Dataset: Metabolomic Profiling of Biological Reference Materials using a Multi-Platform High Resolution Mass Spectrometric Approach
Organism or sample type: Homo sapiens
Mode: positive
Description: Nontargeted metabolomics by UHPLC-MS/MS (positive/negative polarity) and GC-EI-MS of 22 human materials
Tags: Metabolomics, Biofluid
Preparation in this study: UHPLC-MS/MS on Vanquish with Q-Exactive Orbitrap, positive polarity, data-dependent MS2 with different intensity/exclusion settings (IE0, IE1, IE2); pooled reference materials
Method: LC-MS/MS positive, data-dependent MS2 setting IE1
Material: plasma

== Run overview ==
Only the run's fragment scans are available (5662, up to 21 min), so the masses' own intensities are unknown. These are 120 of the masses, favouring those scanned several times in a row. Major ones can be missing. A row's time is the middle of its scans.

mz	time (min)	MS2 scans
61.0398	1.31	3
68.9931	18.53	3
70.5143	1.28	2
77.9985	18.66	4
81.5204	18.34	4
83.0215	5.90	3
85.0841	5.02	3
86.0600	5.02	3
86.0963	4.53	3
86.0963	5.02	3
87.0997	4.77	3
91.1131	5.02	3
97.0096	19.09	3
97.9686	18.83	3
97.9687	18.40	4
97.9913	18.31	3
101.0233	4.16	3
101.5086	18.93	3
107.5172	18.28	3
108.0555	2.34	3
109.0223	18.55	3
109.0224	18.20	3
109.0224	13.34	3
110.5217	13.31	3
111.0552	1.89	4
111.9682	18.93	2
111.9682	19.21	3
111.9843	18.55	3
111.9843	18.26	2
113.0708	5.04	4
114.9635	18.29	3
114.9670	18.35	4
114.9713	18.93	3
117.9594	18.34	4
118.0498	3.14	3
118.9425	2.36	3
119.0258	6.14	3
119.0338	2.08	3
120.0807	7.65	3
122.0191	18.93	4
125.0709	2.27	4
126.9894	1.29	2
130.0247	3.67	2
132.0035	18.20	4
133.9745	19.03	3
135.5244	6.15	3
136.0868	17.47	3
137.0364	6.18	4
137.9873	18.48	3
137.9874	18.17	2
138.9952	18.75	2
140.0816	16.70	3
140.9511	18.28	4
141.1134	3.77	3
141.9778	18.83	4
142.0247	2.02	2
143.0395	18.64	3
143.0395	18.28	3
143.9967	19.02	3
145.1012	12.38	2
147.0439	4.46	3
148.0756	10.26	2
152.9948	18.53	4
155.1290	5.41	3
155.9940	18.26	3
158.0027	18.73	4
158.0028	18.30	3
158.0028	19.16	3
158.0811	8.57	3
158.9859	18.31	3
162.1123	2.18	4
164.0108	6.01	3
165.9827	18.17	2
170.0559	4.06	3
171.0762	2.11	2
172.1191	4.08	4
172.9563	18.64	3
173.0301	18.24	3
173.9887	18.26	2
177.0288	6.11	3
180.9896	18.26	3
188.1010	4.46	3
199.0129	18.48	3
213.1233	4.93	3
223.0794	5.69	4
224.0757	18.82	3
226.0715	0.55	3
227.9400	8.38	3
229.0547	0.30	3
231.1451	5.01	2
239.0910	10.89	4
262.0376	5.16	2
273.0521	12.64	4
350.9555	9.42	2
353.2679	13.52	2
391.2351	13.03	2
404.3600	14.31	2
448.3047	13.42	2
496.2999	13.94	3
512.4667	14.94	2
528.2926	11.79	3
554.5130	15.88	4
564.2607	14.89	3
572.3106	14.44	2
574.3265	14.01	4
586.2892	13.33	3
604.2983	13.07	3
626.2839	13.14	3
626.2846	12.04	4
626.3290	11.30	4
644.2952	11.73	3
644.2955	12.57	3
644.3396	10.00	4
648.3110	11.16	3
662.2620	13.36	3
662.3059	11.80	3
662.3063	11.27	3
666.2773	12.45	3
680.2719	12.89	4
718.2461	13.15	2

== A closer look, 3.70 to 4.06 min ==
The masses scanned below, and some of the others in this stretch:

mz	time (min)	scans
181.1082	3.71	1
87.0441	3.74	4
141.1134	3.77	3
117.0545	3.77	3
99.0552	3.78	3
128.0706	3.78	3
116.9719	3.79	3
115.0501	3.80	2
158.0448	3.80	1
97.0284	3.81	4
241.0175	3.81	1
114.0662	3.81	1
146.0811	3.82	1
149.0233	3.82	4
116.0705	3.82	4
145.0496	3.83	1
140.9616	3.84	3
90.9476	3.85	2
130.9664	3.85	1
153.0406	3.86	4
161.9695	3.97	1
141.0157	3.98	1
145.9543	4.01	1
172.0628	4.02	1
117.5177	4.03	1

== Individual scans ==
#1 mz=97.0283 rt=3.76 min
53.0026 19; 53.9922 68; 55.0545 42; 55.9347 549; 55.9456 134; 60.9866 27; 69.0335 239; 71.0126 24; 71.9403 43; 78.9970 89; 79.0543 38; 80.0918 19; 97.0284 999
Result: Best ion formula, uncertain: C5H5O2+.

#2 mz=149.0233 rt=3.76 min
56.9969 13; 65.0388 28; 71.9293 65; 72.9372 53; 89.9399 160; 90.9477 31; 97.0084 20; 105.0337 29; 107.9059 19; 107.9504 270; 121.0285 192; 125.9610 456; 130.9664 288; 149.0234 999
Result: Reads as inorganic or metal-containing ion. (p = 0.80)

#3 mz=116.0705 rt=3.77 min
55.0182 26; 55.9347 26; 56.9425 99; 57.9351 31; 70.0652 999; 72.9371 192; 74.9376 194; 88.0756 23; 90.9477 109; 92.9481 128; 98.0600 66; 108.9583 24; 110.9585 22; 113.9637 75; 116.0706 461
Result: Likely Proline, O=C(O)C1CCCN1 (C5H9NO2, [M+H]+). (p = 0.82). Class: Carboxylic acids and derivatives.
Structure candidates for C5H9NO2 [M+H]+, most likely first: Proline, O=C(O)C1CCCN1 (0.82); something else (0.18)
Assigned peaks: m/z 116.0706 C5H10NO2+ (precursor); m/z 98.0600 C5H8NO+ (loss of H2O); m/z 70.0652 C4H8N+ pyrrolinium (proline/pyrrolidine immonium)

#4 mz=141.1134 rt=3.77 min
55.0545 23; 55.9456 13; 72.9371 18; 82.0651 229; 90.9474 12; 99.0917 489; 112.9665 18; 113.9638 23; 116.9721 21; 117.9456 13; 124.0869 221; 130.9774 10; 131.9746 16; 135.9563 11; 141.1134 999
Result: Tentatively 2-(4-cyanobutyl)guanidine, N#CCCCCN=C(N)N (C6H12N4, [M+H]+). (p = 0.54).
Structure candidates for C6H12N4 [M+H]+, most likely first: 2-(4-cyanobutyl)guanidine, N#CCCCCN=C(N)N (0.54); something else (0.46)
Assigned peaks: m/z 141.1134 C6H13N4+ (precursor); m/z 124.0869 C6H10N3+ (loss of NH3); m/z 99.0917 C5H11N2+ (loss of CH2N2); m/z 82.0651 C5H8N+ (loss of CH5N3); m/z 55.0545 C4H7+ (loss of C2H6N4)

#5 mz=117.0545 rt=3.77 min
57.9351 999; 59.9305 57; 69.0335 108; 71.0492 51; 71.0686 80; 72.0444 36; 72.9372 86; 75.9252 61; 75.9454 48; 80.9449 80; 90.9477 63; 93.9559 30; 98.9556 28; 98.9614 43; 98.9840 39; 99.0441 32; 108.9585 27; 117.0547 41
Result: C5H9O3+; most likely C5H8O3 as [M+H]+. No structure assigned.

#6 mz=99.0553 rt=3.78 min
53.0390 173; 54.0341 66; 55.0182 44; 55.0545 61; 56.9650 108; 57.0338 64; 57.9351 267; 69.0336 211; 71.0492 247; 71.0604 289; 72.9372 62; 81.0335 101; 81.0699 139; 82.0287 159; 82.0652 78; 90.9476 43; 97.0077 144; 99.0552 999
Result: Ion formula C4H7N2O+; adduct and structure open.

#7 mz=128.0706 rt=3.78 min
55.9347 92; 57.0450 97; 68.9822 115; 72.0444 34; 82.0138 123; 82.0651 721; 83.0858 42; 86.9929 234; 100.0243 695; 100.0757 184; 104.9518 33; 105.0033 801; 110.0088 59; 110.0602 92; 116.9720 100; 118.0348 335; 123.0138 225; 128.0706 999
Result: Best ion formula, uncertain: C6H10NO2+.

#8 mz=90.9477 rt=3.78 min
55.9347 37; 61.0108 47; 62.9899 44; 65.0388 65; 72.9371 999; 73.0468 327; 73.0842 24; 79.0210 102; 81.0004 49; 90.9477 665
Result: Neutral losses: H2O to 72.9371.

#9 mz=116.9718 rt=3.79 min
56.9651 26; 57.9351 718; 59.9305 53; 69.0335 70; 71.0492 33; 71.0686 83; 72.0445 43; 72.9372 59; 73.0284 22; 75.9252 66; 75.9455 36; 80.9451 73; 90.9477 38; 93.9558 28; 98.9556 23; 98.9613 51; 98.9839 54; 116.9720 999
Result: Reads as inorganic or metal-containing ion. (p = 0.80)

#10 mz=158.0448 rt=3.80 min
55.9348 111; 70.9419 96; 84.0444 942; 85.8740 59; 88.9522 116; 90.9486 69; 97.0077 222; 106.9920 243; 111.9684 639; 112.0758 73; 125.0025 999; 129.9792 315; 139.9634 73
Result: Ion formula C6H8NO4+; adduct and structure open. Much of the strong signal is not assigned to this ion.

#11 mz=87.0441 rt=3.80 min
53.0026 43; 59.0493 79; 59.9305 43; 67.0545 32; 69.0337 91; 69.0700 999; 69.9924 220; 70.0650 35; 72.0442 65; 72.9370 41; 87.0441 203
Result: Ion formula C4H7O2+; adduct and structure open. A better scan would help confirm this. Much of the strong signal is not assigned to this ion.

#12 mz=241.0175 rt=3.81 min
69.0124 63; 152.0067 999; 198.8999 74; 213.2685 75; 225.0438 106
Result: C5H6N4NaO6+; most likely C5H6N4O6 as [M+Na]+. No structure assigned. (p = 0.78). Class: Carboxylic acids and derivatives. Another ion of the same compound would help confirm this.
Assigned peaks: m/z 152.0067 C3H3N3NaO3+ (loss of C2H3NO3)

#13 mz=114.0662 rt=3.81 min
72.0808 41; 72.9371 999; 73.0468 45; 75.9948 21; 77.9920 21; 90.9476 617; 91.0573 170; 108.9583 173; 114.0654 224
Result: Ion formula C4H8N3O+; adduct and structure open. A better scan would help confirm this. Much of the strong signal is not assigned to this ion.

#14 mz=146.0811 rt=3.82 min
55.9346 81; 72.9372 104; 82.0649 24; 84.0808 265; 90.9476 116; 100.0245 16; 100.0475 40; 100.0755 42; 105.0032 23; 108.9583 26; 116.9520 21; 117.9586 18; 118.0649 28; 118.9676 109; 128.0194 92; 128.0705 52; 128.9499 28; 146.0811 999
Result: C6H12NO3+; most likely C6H11NO3 as [M+H]+. No structure assigned.

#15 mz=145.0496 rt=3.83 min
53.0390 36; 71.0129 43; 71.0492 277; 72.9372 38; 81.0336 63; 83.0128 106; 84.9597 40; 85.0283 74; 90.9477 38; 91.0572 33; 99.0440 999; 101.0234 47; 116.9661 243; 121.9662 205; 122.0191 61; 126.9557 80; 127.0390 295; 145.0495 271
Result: Ion formula C6H9O4+; adduct and structure open. (p = 1.00).
Assigned peaks: m/z 145.0495 C6H9O4+ (precursor); m/z 127.0390 C6H7O3+ (loss of H2O); m/z 101.0234 C4H5O3+ (loss of C2H4O); m/z 99.0440 C5H7O2+ (loss of CH2O2); m/z 85.0283 C4H5O2+ (loss of C2H4O2); m/z 83.0128 C4H3O2+ (loss of C2H6O2); m/z 81.0336 C5H5O+ (loss of CH2O2 + H2O); m/z 71.0492 C4H7O+ (loss of C2H2O3); m/z 71.0129 C3H3O2+ (loss of C3H6O2)

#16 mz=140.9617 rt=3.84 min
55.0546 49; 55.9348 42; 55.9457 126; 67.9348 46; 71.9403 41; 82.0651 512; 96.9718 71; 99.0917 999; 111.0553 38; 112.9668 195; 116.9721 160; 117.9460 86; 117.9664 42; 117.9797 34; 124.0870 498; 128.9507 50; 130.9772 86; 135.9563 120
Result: Reads as inorganic or metal-containing ion. (p = 0.80)

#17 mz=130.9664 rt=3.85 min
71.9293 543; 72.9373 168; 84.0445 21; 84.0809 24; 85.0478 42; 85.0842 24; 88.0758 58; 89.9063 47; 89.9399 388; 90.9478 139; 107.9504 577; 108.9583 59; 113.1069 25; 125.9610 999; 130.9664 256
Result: Reads as inorganic or metal-containing ion. (p = 0.80)

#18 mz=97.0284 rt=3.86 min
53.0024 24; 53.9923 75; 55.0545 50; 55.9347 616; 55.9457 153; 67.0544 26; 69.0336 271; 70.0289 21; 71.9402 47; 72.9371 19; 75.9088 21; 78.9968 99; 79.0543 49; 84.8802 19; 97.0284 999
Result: Best ion formula, uncertain: C5H5O2+.

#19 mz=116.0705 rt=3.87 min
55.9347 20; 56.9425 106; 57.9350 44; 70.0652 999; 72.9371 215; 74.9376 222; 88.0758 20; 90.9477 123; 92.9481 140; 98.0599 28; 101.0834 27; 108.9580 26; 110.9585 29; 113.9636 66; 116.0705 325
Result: Likely Proline, O=C(O)C1CCCN1 (C5H9NO2, [M+H]+). (p = 0.82). Class: Carboxylic acids and derivatives.
Structure candidates for C5H9NO2 [M+H]+, most likely first: Proline, O=C(O)C1CCCN1 (0.82); something else (0.18)
Assigned peaks: m/z 116.0705 C5H10NO2+ (precursor); m/z 70.0652 C4H8N+ pyrrolinium (proline/pyrrolidine immonium)

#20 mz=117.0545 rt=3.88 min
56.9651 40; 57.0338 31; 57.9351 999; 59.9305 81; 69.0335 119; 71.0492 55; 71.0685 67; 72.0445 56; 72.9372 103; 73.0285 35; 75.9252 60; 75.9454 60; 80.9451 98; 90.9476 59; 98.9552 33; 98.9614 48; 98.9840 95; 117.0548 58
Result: C5H9O3+; most likely C5H8O3 as [M+H]+. No structure assigned.

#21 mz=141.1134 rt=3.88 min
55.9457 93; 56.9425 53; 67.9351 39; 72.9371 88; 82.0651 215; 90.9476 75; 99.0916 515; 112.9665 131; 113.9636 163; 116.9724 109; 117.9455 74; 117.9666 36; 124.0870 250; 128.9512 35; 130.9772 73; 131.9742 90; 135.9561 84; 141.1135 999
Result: Tentatively 2-(4-cyanobutyl)guanidine, N#CCCCCN=C(N)N (C6H12N4, [M+H]+).

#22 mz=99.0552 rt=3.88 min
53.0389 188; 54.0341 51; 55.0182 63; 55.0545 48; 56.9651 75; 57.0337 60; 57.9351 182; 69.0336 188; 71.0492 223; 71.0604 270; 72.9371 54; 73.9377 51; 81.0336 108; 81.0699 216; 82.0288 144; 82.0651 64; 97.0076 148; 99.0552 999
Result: Ion formula C4H7N2O+; adduct and structure open.

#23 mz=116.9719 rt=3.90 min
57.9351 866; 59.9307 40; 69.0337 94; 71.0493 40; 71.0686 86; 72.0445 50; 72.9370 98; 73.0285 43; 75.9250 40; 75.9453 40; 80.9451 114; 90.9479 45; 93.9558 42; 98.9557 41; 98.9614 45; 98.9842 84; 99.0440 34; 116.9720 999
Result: Reads as inorganic or metal-containing ion. (p = 0.80)

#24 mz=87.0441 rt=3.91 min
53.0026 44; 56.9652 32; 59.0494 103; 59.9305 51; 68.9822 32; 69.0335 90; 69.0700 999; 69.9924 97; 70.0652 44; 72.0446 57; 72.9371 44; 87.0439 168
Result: Ion formula C4H7O2+; adduct and structure open. A better scan would help confirm this. Much of the strong signal is not assigned to this ion.

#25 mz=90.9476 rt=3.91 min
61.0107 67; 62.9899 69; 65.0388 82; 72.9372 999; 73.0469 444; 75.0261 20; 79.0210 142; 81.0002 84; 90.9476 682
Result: Neutral losses: H2O to 72.9372.

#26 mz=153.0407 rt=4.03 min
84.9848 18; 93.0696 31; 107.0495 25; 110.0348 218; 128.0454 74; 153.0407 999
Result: C5H5N4O2+; most likely C5H4N4O2 as [M+H]+. No structure assigned. (p = 0.98).
Structure candidates for C5H4N4O2 [M+H]+, most likely first: Oxypurinol, O=c1nc2[nH][nH]cc-2c(=O)[nH]1 (0.36); 7,7a-dihydropyrazolo[3,4-d]pyrimidine-4,6-dione, O=C1NC(=O)C2=CN=NC2N1 (0.03); something else (0.61)
Assigned peaks: m/z 153.0407 C5H5N4O2+ (precursor); m/z 110.0348 C4H4N3O+ (loss of HNCO)

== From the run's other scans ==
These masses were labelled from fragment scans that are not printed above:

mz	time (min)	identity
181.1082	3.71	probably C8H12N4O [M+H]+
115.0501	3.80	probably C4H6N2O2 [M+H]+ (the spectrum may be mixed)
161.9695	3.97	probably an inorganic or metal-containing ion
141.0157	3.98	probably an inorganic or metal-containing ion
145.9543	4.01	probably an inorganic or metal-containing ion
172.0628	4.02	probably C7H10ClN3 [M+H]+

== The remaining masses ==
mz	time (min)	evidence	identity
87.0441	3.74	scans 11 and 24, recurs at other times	probably C4H7O2+ (the spectrum may be mixed) (perhaps background, or a peak's tail)
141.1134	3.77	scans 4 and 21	tentatively 2-(4-cyanobutyl)guanidine, C6H12N4 [M+H]+
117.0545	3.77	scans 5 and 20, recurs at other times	probably C5H8O3 [M+H]+ (perhaps background, or a peak's tail)
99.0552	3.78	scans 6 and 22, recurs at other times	probably C4H7N2O+ (perhaps background, or a peak's tail)
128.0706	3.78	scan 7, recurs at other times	tentatively C6H10NO2+ (perhaps background, or a peak's tail)
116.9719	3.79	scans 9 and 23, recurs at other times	probably an inorganic or metal-containing ion (perhaps background, or a peak's tail)
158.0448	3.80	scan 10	probably C6H8NO4+ (the spectrum may be mixed)
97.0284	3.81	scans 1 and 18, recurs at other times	tentatively C5H5O2+ (perhaps background, or a peak's tail)
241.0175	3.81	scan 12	probably C5H6N4O6 [M+Na]+
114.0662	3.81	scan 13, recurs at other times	probably C4H8N3O+ (the spectrum may be mixed) (perhaps background, or a peak's tail)
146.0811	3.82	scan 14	probably C6H11NO3 [M+H]+
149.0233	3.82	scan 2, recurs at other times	probably an inorganic or metal-containing ion (perhaps background, or a peak's tail)
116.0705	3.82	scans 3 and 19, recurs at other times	likely Proline, C5H9NO2 [M+H]+ (perhaps background, or a peak's tail)
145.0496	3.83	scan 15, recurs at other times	C6H9O4+ (perhaps background, or a peak's tail)
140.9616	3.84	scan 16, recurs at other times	probably an inorganic or metal-containing ion (perhaps background, or a peak's tail)
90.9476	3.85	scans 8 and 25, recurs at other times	unknown (perhaps background, or a peak's tail)
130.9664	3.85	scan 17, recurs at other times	probably an inorganic or metal-containing ion (perhaps background, or a peak's tail)
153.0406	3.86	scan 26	probably C5H4N4O2 [M+H]+
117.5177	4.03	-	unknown